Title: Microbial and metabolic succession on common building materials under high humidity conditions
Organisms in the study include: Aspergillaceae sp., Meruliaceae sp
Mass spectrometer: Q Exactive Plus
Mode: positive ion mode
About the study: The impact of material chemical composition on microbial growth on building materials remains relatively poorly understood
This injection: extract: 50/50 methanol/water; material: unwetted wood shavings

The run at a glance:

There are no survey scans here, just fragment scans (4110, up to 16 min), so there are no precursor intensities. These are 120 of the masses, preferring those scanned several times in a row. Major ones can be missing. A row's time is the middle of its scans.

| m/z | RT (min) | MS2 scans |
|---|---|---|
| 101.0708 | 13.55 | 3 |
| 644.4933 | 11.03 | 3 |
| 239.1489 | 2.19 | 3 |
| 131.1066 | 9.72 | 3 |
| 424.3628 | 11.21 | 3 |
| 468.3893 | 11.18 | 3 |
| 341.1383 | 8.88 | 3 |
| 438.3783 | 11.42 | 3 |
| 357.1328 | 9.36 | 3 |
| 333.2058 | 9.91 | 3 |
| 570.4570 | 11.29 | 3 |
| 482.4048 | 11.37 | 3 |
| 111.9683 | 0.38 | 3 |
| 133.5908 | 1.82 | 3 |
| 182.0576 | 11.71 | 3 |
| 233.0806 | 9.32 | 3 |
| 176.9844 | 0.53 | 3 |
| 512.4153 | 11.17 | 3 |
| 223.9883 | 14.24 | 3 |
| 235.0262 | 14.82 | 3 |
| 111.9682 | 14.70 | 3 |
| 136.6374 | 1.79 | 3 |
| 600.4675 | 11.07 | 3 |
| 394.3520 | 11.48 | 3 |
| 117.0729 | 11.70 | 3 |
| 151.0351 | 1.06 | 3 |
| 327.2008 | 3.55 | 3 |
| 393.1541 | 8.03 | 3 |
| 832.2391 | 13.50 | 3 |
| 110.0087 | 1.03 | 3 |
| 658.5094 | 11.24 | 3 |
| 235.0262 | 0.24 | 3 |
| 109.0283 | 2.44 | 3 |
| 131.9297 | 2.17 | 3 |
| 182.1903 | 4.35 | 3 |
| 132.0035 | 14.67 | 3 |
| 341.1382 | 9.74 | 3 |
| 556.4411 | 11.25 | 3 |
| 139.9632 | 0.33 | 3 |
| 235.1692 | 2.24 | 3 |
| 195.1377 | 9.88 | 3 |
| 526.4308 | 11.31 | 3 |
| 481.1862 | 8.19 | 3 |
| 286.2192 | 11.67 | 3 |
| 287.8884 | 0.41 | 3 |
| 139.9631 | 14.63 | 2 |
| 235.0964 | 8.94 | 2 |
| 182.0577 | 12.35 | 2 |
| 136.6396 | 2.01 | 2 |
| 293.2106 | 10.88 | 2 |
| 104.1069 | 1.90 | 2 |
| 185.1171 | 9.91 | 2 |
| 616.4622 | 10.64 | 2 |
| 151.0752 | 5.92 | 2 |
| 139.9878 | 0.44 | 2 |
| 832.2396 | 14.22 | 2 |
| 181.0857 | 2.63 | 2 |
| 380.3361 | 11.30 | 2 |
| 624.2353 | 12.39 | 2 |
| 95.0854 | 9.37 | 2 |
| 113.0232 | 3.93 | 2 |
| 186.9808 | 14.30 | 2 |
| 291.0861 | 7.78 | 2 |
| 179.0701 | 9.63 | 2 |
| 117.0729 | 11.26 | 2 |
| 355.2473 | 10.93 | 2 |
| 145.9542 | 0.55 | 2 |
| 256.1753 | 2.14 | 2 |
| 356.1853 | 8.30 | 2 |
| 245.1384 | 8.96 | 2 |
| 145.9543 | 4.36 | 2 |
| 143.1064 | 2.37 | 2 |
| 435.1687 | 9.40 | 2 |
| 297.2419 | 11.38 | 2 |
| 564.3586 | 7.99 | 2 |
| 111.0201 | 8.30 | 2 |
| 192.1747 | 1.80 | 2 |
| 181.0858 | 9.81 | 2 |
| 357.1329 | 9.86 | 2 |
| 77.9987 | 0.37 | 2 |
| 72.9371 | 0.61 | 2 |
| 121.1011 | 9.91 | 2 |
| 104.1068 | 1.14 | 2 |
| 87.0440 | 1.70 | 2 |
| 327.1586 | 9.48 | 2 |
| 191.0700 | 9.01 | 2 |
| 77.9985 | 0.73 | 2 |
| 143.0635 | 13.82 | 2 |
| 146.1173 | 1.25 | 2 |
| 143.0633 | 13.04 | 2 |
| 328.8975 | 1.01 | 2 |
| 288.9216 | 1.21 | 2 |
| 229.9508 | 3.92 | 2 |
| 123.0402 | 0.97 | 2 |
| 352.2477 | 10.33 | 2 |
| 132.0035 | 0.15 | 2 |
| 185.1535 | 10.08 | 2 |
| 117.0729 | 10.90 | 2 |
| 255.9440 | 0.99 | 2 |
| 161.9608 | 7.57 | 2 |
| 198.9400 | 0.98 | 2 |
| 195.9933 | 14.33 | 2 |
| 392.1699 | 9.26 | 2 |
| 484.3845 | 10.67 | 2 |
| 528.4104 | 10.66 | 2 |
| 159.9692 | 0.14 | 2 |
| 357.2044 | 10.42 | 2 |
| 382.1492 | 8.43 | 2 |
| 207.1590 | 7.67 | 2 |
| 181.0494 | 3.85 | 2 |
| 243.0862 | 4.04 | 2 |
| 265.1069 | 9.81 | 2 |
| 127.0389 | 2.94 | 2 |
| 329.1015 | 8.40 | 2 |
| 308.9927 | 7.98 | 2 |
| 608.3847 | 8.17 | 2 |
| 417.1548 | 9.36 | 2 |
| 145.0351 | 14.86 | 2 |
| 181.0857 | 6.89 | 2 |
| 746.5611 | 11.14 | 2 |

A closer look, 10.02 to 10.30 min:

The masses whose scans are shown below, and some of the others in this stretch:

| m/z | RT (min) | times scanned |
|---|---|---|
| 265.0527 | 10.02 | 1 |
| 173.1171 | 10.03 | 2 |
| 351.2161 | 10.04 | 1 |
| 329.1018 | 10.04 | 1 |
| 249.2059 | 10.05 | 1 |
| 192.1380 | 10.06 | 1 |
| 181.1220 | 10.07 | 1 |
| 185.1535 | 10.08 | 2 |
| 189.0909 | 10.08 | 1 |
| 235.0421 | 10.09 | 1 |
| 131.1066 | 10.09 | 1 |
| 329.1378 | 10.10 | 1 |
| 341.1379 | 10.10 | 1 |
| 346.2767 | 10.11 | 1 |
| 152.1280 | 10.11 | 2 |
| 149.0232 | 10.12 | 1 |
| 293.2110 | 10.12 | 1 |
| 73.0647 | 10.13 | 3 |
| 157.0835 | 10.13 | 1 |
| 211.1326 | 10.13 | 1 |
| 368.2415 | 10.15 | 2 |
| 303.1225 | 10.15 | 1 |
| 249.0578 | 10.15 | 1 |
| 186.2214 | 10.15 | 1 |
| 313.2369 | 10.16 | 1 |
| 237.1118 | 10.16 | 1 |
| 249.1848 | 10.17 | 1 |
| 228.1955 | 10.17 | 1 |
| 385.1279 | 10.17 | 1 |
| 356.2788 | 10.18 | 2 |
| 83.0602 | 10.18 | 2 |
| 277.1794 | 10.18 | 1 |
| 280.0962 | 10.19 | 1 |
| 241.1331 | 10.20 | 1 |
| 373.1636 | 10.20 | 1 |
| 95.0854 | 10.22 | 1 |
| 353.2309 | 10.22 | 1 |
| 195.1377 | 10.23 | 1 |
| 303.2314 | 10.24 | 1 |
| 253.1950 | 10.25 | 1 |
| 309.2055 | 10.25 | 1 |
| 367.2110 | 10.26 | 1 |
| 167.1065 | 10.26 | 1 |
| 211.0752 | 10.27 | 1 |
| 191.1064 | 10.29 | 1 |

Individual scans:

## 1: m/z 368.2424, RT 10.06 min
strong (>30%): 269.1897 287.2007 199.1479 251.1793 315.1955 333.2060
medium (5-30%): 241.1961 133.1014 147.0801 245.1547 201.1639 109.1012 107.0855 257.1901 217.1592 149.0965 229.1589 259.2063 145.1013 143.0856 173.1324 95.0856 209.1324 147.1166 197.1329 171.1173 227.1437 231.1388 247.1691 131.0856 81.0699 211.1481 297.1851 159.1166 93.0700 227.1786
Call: Losses from the precursor: H2O + NH3 to 333.2060. Ion C20H34NO5+, likely [M+NH4]+ of C20H30O5; structure open.

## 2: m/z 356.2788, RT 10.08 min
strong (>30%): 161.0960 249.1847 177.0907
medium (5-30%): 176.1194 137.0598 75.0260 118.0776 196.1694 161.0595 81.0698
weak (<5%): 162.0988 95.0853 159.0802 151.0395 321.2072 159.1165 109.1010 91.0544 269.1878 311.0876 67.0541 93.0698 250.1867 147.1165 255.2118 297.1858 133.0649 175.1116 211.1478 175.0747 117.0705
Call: [M+NH4]+ of C20H34O4; best candidate, uncertain: 1,4-bis(2-tert-butylperoxypropan-2-yl)benzene, CC(C)(C)OOC(C)(C)c1ccc(C(C)(C)OOC(C)(C)C)cc1.
Ranked candidates for C20H34O4 [M+NH4]+:
  1,4-bis(2-tert-butylperoxypropan-2-yl)benzene, CC(C)(C)OOC(C)(C)c1ccc(C(C)(C)OOC(C)(C)C)cc1, p=0.53
  something else, p=0.47

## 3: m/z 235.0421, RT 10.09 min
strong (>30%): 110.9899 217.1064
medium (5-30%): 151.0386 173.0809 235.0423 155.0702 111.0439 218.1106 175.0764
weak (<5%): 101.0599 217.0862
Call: Ion formula probably C12H11O3S+.

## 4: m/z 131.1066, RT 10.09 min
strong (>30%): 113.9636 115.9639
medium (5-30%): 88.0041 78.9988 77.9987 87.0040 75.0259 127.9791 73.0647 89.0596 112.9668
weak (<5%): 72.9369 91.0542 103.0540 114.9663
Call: The ion is C7H15O2+. Another ion of the same compound would help confirm this. Some main peaks are unassigned, so the spectrum may be mixed.

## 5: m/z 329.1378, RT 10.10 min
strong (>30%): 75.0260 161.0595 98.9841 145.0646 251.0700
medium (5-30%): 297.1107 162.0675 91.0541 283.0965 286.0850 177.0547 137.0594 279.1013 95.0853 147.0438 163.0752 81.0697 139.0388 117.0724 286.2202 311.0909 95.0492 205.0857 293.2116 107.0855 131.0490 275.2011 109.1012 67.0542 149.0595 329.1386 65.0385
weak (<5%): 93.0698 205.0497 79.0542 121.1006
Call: Losses from the precursor: CH4O to 297.1107, C2H6O to 283.0965. Assigned ions: 297.1107 C18H17O4+, 251.0700 C16H11O3+, 161.0595 C10H9O2+, 145.0646 C10H9O+. Ion formula probably C19H21O5+.

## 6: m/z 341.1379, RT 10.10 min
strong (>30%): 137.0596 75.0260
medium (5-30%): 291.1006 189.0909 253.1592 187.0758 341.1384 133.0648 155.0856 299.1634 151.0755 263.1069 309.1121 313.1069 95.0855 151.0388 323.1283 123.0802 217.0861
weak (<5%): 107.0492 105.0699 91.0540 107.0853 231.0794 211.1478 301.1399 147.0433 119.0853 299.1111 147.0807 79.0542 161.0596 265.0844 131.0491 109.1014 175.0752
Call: Assigned product ions: 291.1006 C19H15O3+, 189.0909 C12H13O2+, 137.0596 C8H9O2+. The ion is C20H21O5+.

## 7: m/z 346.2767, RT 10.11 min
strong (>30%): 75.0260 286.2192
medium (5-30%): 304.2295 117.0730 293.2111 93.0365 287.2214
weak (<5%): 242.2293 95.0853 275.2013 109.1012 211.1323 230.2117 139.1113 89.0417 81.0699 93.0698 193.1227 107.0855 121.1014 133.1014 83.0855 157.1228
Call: Losses from the precursor: C3H6 to 304.2295. Ranked ion formulas (unconfirmed): C19H40NO2S+ 0.13. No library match.

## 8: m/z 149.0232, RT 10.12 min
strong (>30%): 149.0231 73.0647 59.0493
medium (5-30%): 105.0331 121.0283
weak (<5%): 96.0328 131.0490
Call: Losses from the precursor: CO to 121.0283, CO2 to 105.0331. Ion formula probably C8H5O3+. Possibly formed in the source.

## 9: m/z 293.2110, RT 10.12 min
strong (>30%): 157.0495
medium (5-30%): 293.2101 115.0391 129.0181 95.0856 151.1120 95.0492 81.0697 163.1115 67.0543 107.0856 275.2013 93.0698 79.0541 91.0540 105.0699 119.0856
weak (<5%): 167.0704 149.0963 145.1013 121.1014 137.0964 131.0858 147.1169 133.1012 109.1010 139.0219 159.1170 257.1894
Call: The ion is C18H29O3+. Some main peaks are unassigned, so the spectrum may be mixed.

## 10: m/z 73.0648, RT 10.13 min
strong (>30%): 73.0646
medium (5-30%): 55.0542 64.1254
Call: Losses from the precursor: H2O to 55.0542. The ion is C4H9O+. Possibly formed in the source.

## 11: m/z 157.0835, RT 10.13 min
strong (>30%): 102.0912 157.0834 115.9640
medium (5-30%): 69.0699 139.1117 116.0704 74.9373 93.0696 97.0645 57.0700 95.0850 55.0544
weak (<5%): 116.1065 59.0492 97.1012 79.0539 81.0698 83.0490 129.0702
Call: Assigned product ions: 97.0645 C6H9O+, 69.0699 C5H9+, 57.0700 C4H9+, 55.0544 C4H7+. Ion formula probably C6H14NaO3+. Some main peaks are unassigned, so the spectrum may be mixed.

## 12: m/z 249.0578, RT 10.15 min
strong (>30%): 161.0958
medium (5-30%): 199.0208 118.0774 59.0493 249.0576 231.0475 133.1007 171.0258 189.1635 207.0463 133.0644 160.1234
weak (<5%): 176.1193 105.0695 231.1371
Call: Losses from the precursor: H2O to 231.0475. Low-mass fragments fit 59.0493 C3H7O+. Ranked ion formulas (unconfirmed): C13H13O3S+ 0.85. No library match.

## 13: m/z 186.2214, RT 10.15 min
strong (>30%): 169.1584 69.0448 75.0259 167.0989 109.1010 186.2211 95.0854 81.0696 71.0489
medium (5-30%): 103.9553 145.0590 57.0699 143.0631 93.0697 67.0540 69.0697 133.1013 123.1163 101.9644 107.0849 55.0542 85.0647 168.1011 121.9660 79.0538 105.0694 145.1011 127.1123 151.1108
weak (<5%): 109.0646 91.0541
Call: Ion formula probably C12H28N+. This scan alone may not settle the call. Some main peaks are unassigned, so the spectrum may be mixed.

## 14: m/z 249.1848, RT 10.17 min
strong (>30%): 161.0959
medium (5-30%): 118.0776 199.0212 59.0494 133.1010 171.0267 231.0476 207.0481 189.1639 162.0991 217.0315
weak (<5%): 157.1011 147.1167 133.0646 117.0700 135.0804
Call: Ion C16H25O2+, likely [M+H]+ of C16H24O2; structure open.

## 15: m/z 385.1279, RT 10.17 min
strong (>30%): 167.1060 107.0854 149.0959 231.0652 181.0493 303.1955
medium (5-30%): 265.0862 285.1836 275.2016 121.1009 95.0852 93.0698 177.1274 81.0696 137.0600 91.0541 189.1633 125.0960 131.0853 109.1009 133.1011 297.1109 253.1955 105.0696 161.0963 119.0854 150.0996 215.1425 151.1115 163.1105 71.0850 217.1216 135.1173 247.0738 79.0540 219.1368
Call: Peaks explained: 167.1060 C10H15O2+, 107.0854 C8H11+. Ion formula probably C21H21O7+.

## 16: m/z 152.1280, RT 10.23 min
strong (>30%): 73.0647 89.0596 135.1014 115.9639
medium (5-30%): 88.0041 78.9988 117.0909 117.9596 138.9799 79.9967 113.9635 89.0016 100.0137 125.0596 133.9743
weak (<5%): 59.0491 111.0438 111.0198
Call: Losses from the precursor: NH3 to 135.1014, H2O + NH3 to 117.0909. Assigned product ions: 89.0596 C4H9O2+, 73.0647 C4H9O+. [M+NH4]+ of C6H14O3; best candidate, uncertain: 2-(2-Ethoxyethoxy)ethanol, CCOCCOCCO. Likely class: Organooxygen compounds.
Ranked candidates for C6H14O3 [M+NH4]+:
  2-(2-Ethoxyethoxy)ethanol, CCOCCOCCO, p=0.67
  something else, p=0.33

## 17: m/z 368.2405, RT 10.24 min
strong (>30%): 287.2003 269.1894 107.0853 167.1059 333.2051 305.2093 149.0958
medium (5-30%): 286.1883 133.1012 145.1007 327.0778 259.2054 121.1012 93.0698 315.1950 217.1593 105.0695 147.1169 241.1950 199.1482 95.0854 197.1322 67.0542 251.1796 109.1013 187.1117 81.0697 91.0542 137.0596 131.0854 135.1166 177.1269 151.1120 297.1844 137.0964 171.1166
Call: Low-mass fragments fit 145.1007 C11H13+, 133.1012 C10H13+, 121.1012 C9H13+, 107.0853 C8H11+, 93.0698 C7H9+. Formula: undetermined. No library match.

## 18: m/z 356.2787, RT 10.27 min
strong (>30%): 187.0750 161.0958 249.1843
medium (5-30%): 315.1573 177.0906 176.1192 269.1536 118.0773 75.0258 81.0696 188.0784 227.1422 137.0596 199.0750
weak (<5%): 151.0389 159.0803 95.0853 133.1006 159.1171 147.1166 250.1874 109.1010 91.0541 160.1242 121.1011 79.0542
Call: The ion is C20H38NO4+. This scan alone may not settle the call.

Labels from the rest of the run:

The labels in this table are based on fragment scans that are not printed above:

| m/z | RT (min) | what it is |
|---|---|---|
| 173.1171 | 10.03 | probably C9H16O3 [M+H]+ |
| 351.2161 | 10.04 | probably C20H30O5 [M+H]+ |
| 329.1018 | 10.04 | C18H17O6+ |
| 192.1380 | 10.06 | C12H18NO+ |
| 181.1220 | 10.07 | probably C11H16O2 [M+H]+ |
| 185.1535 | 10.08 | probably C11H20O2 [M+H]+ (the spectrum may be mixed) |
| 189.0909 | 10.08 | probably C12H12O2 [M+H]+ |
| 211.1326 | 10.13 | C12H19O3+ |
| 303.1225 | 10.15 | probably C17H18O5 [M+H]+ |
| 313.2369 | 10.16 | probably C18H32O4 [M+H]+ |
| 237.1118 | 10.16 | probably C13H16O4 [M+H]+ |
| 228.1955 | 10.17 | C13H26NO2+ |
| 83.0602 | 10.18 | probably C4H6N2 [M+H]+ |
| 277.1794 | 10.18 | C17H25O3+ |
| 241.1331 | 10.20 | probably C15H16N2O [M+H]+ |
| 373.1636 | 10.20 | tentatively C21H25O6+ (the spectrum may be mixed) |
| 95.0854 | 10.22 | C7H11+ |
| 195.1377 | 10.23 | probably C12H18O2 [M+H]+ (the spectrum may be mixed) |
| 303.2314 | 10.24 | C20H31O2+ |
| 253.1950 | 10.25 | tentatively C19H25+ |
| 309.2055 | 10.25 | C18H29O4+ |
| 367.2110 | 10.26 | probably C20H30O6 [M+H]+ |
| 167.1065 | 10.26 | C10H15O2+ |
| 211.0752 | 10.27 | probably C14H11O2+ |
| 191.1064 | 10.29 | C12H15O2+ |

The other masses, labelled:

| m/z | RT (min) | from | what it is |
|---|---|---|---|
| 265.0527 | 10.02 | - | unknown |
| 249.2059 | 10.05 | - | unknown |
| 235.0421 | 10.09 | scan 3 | tentatively C12H11O3S+ |
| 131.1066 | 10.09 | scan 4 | probably C7H15O2+ (the spectrum may be mixed) |
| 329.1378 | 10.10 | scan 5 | tentatively C19H21O5+ |
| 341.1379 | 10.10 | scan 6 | C20H21O5+ |
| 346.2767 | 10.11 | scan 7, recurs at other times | unknown (perhaps background, or a peak's tail) |
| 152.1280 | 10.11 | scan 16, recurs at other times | tentatively 2-(2-Ethoxyethoxy)ethanol, C6H14O3 [M+NH4]+, usually a lab contaminant (perhaps background, or a peak's tail) |
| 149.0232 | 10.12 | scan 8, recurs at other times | tentatively C8H5O3+ (perhaps background, or a peak's tail) |
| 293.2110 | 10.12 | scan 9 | probably C18H29O3+ (the spectrum may be mixed) |
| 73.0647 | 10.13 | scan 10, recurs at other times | probably C4H9O+ (perhaps background, or a peak's tail) |
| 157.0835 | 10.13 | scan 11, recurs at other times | tentatively C6H14NaO3+ (the spectrum may be mixed) (perhaps background, or a peak's tail) |
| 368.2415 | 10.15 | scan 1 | probably C20H30O5 [M+NH4]+ |
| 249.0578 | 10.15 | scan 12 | unknown |
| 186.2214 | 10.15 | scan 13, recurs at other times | tentatively C12H28N+ (the spectrum may be mixed) (perhaps background, or a peak's tail) |
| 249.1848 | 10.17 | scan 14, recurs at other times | probably C16H24O2 [M+H]+ (perhaps background, or a peak's tail) |
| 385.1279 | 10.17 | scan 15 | tentatively C21H21O7+ |
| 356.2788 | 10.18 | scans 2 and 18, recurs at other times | tentatively 1,4-bis(2-tert-butylperoxypropan-2-yl)benzene, C20H34O4 [M+NH4]+, usually a lab contaminant (perhaps background, or a peak's tail) |
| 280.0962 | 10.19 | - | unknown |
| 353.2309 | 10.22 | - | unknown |